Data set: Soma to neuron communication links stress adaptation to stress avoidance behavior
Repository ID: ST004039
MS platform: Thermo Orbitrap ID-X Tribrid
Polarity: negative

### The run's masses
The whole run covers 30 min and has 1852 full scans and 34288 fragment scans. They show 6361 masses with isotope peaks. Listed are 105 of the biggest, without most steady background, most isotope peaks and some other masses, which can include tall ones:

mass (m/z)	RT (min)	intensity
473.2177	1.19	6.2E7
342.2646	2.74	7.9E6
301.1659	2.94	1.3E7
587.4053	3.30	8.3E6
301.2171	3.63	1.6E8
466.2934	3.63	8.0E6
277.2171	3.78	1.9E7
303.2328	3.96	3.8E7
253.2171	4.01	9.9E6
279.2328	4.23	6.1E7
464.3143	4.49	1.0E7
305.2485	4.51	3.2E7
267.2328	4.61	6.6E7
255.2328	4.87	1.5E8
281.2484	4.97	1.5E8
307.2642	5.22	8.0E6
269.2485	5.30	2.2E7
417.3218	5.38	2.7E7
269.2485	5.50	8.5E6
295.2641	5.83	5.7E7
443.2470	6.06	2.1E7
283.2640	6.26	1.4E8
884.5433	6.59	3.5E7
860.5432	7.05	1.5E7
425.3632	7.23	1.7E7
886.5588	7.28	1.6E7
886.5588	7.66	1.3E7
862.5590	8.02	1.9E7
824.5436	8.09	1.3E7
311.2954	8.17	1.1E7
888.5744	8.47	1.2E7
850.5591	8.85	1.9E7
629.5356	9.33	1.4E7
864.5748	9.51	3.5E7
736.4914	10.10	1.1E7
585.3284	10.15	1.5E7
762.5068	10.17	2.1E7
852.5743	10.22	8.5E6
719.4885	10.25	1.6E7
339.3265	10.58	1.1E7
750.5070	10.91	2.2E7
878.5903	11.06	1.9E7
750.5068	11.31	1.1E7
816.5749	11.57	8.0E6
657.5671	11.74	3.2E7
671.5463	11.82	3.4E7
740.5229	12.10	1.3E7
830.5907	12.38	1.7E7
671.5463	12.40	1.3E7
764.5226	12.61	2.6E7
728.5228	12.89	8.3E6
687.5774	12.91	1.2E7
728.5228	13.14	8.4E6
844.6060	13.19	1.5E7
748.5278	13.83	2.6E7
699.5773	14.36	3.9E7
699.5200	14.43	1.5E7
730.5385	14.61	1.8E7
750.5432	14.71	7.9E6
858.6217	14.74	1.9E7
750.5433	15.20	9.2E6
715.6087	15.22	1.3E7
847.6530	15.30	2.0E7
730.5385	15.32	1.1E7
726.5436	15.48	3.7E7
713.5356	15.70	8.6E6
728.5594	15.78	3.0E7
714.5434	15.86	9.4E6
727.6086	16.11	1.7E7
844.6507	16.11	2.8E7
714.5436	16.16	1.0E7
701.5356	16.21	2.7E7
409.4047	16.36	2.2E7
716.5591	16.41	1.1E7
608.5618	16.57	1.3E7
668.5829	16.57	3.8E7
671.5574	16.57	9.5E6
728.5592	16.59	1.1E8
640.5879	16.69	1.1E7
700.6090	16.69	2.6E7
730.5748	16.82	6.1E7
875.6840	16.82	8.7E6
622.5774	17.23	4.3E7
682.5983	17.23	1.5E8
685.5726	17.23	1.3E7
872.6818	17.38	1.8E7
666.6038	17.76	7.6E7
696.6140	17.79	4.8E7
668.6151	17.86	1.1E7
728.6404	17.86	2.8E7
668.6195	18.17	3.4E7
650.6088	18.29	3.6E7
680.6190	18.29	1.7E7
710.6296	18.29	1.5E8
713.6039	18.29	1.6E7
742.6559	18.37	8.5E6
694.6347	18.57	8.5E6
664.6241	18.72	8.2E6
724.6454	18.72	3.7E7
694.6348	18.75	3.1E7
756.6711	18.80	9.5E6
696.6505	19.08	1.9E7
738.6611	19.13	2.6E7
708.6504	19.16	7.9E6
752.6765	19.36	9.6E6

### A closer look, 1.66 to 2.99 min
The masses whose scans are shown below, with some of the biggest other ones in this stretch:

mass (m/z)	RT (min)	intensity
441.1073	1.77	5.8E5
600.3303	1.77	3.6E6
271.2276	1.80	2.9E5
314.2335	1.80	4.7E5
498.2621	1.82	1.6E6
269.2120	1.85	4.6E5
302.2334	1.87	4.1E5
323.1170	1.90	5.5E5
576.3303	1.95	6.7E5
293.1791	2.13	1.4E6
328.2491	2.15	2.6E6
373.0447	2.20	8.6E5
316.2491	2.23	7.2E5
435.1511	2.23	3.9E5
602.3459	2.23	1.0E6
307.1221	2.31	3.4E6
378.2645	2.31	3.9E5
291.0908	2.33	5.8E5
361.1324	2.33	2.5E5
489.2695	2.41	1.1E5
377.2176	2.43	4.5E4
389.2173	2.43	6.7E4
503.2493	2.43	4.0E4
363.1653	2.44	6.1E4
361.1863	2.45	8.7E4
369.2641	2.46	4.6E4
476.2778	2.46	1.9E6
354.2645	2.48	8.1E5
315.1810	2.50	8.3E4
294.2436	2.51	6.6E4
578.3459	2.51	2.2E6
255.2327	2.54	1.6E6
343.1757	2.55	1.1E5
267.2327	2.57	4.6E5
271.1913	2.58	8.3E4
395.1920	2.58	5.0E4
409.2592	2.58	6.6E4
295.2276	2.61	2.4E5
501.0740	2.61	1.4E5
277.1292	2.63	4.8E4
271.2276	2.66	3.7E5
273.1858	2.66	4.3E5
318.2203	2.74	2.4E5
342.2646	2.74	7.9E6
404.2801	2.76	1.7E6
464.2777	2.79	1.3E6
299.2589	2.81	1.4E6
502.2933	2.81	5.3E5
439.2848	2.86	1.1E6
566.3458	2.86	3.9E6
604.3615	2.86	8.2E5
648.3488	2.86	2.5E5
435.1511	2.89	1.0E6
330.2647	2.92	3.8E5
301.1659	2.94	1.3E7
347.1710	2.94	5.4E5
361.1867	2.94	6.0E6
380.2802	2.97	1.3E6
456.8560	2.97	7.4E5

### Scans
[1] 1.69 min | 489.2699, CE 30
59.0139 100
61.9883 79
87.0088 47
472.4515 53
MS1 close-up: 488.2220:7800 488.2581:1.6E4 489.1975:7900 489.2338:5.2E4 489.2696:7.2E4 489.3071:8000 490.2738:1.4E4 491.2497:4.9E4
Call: Best ion formula, uncertain: C24H41O10-. This ion alone may not settle the call.
Peaks: 59.0139: C2H3O2-; 87.0088: C3H3O3-

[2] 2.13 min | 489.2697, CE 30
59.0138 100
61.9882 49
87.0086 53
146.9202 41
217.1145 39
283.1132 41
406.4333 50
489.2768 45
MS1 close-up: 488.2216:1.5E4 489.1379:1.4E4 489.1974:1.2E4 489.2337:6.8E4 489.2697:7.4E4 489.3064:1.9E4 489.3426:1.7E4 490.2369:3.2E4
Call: Best ion formula, uncertain: C24H41O10-. This ion alone may not settle the call. Some main peaks are unassigned, so the spectrum may be mixed. The spectrum may be mixed.

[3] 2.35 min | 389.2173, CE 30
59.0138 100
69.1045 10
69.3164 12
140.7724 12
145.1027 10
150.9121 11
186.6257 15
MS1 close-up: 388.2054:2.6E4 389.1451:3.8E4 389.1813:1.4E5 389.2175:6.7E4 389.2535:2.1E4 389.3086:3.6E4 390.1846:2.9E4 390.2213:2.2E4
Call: Best ion formula, uncertain: C19H33O8-. The spectrum may be mixed.
Peaks: 59.0138: C2H3O2-; 145.1027: C11H13-

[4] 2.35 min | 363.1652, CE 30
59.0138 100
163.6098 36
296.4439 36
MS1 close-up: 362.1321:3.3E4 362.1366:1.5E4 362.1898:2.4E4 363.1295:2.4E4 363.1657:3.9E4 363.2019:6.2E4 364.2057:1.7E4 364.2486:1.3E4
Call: Ion formula C16H27O9-; adduct and structure open. A better scan would help confirm this. The spectrum may be mixed.
Peaks: 59.0138: C2H3O2-

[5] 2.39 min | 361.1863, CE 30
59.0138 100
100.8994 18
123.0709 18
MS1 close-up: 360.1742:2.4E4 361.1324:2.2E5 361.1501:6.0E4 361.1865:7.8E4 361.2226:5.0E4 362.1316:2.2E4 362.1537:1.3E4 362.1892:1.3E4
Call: Ion formula C17H29O8-; adduct and structure open.
Peaks: 59.0138: C2H3O2-

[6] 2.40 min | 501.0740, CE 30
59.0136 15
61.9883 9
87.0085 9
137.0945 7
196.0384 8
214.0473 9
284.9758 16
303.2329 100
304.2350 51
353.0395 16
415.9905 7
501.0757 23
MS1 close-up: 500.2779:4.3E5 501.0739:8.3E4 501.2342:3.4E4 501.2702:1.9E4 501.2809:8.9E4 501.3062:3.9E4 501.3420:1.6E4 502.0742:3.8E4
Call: Formula: undetermined. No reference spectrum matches. The spectrum may be mixed.

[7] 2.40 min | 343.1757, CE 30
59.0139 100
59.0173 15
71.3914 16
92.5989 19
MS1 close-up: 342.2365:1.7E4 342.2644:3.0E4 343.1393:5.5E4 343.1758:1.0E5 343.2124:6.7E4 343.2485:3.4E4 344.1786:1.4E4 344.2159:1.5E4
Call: Ion formula C17H27O7-; adduct and structure open. A better scan would help confirm this. The spectrum may be mixed.
Peaks: 59.0139: C2H3O2-

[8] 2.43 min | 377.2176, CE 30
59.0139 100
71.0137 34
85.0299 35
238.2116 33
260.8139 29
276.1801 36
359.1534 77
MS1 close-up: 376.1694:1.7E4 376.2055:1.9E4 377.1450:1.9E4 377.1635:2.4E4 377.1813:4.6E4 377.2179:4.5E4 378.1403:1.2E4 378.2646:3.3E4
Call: Best ion formula, uncertain: C18H33O8-. The spectrum may be mixed.

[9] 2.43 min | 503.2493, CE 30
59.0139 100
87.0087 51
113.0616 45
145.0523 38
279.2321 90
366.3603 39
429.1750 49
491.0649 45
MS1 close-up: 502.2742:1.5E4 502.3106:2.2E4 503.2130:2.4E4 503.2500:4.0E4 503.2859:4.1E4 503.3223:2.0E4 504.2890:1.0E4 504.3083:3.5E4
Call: Best ion formula, uncertain: C24H39O11-. This ion alone may not settle the call. The spectrum may be mixed.
Peaks: 59.0139: C2H3O2-; 87.0087: C3H3O3-; 113.0616: C6H9O2-; 279.2321: C18H31O2-

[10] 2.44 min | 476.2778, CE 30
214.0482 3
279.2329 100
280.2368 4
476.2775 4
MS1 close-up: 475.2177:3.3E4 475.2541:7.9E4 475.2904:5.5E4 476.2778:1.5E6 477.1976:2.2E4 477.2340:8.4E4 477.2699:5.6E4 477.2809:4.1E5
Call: LPE 18:2, C23H44NO7P, [M-H]-; lysophosphatidylethanolamine by its class-specific fragments.
Peaks: 279.2329: C18H31O2- loss of C5H12NO5P; 476.2775: precursor

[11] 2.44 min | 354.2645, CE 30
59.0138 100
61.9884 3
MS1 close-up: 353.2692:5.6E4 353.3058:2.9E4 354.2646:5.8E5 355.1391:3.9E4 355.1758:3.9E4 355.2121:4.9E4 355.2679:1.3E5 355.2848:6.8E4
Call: Ion formula C20H36NO4-; adduct and structure open.
Peaks: 59.0138: C2H3O2-

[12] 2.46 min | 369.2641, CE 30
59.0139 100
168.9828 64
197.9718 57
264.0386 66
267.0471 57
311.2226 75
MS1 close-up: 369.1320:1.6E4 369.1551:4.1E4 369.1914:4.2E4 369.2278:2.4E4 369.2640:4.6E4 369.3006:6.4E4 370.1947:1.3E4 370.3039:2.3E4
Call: Best ion formula, uncertain: C21H37O5-. The spectrum may be mixed.

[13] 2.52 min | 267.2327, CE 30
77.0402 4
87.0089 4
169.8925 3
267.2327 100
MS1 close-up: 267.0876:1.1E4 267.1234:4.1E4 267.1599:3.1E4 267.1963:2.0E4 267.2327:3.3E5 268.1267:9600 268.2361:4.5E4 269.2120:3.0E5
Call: Best ion formula, uncertain: C17H31O2-.

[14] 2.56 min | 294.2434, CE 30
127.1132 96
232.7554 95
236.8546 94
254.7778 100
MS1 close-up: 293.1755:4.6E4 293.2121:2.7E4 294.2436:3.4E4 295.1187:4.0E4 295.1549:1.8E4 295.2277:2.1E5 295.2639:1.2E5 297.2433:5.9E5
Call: Best ion formula, uncertain: C18H32NO2-. Some main peaks are unassigned, so the spectrum may be mixed.

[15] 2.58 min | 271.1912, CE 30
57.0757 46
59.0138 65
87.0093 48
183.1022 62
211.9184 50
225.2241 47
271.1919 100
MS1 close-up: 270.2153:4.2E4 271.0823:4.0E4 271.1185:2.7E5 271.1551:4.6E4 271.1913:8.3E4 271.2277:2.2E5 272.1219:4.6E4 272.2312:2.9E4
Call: Best ion formula, uncertain: C15H27O4-. The spectrum may be mixed.
Peaks: 59.0138: C2H3O2-; 87.0093: C3H3O3- loss of C12H24O; 183.1022: C10H15O3- loss of C5H12O; 271.1919: precursor

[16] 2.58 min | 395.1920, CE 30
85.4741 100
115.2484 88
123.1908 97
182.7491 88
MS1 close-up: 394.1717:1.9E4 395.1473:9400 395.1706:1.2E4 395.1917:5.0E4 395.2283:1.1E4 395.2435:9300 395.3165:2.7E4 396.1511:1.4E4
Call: Best ion formula, uncertain: C17H31O10-. This ion alone may not settle the call. Some main peaks are unassigned, so the spectrum may be mixed. The spectrum may be mixed.

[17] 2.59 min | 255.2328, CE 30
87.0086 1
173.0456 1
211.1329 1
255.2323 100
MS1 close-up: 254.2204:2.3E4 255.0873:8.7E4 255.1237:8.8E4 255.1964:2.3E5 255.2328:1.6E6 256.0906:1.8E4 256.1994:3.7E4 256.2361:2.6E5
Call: Best ion formula, uncertain: C16H31O2-. A better scan would help confirm this.

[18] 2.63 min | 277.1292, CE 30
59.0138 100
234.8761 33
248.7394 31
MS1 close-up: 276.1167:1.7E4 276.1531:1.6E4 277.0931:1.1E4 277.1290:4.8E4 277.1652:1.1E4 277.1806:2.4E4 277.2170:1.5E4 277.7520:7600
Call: Best ion formula, uncertain: C12H21O7-. A better scan would help confirm this. The spectrum may be mixed.
Peaks: 59.0138: C2H3O2-

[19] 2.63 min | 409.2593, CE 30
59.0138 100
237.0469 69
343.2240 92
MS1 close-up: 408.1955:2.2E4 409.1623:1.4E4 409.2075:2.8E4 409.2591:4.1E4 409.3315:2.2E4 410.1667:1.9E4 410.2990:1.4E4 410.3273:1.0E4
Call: Best ion formula, uncertain: C23H37O6-. The spectrum may be mixed.

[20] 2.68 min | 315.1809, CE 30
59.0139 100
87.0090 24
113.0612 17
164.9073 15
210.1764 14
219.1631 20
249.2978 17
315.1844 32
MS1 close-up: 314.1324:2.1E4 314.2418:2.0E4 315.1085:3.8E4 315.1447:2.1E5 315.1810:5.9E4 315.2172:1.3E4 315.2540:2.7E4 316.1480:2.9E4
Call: Best ion formula, uncertain: C16H27O6-. The spectrum may be mixed.
Peaks: 59.0139: C2H3O2-; 87.0090: C3H3O3-; 113.0612: C6H9O2-; 315.1844: precursor

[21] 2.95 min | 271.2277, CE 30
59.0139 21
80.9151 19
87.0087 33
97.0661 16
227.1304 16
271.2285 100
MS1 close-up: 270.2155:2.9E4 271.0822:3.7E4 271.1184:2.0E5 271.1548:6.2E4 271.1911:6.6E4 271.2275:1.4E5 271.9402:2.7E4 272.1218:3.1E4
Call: Best ion formula, uncertain: C16H31O3-. The spectrum may be mixed.
Peaks: 59.0139: C2H3O2-; 87.0087: C3H3O3- loss of C13H28; 97.0661: C6H9O- loss of C10H22O2; 271.2285: precursor

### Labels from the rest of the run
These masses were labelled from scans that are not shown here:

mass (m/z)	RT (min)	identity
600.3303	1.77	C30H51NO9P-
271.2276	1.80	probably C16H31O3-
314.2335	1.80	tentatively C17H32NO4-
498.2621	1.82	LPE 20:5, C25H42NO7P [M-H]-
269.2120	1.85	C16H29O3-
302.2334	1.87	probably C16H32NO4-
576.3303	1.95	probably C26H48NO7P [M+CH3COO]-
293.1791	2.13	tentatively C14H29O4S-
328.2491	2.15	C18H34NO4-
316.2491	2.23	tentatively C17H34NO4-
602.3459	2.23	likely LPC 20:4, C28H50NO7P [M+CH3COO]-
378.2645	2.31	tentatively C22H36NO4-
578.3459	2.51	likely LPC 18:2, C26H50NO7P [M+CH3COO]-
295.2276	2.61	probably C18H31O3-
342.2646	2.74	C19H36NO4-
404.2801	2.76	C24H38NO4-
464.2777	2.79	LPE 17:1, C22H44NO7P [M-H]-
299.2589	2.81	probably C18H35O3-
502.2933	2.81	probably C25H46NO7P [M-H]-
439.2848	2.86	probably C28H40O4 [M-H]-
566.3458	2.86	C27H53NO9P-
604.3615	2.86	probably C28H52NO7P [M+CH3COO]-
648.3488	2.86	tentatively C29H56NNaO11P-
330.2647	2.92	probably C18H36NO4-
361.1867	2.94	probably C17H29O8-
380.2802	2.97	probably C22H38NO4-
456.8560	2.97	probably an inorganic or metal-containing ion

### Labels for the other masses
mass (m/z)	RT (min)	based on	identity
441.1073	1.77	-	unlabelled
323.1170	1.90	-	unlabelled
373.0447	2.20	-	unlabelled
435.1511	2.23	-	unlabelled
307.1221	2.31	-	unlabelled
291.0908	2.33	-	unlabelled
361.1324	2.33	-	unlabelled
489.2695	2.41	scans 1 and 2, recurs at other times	tentatively C24H41O10- (perhaps background, or a peak's tail)
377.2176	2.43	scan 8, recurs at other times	tentatively C18H33O8- (the spectrum may be mixed) (perhaps background, or a peak's tail)
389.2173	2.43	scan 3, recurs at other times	tentatively C19H33O8- (the spectrum may be mixed) (perhaps background, or a peak's tail)
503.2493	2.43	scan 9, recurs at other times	tentatively C24H39O11- (the spectrum may be mixed) (perhaps background, or a peak's tail)
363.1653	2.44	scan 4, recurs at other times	probably C16H27O9- (the spectrum may be mixed) (perhaps background, or a peak's tail)
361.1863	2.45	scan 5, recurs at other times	C17H29O8- (perhaps background, or a peak's tail)
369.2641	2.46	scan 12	tentatively C21H37O5- (the spectrum may be mixed)
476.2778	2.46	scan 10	LPE 18:2, C23H44NO7P [M-H]-
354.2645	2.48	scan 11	C20H36NO4-
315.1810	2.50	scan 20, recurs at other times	tentatively C16H27O6- (the spectrum may be mixed) (perhaps background, or a peak's tail)
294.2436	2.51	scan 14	tentatively C18H32NO2- (the spectrum may be mixed)
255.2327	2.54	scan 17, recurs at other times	tentatively C16H31O2- (perhaps background, or a peak's tail)
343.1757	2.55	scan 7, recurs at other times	probably C17H27O7- (the spectrum may be mixed) (perhaps background, or a peak's tail)
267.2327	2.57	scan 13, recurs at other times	tentatively C17H31O2- (perhaps background, or a peak's tail)
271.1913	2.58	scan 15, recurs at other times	tentatively C15H27O4- (the spectrum may be mixed) (perhaps background, or a peak's tail)
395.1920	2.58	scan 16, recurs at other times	tentatively C17H31O10- (the spectrum may be mixed) (perhaps background, or a peak's tail)
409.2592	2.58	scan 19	tentatively C23H37O6- (the spectrum may be mixed)
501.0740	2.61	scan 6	unlabelled
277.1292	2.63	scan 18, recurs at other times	tentatively C12H21O7- (the spectrum may be mixed) (perhaps background, or a peak's tail)
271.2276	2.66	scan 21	tentatively C16H31O3- (the spectrum may be mixed)
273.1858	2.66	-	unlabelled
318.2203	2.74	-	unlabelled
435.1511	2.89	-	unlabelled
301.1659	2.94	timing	probably [M-H]- of the molecule that gives 361.1867 (C15H26O6)
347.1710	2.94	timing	probably [M+HCOO]- of the molecule that gives 361.1867 (C15H26O6)

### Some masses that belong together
- At 2.94 min, 3 masses probably come from one molecule, C15H26O6: 361.1867 [M+CH3COO]-, 301.1659 [M-H]- and 347.1710 [M+HCOO]-.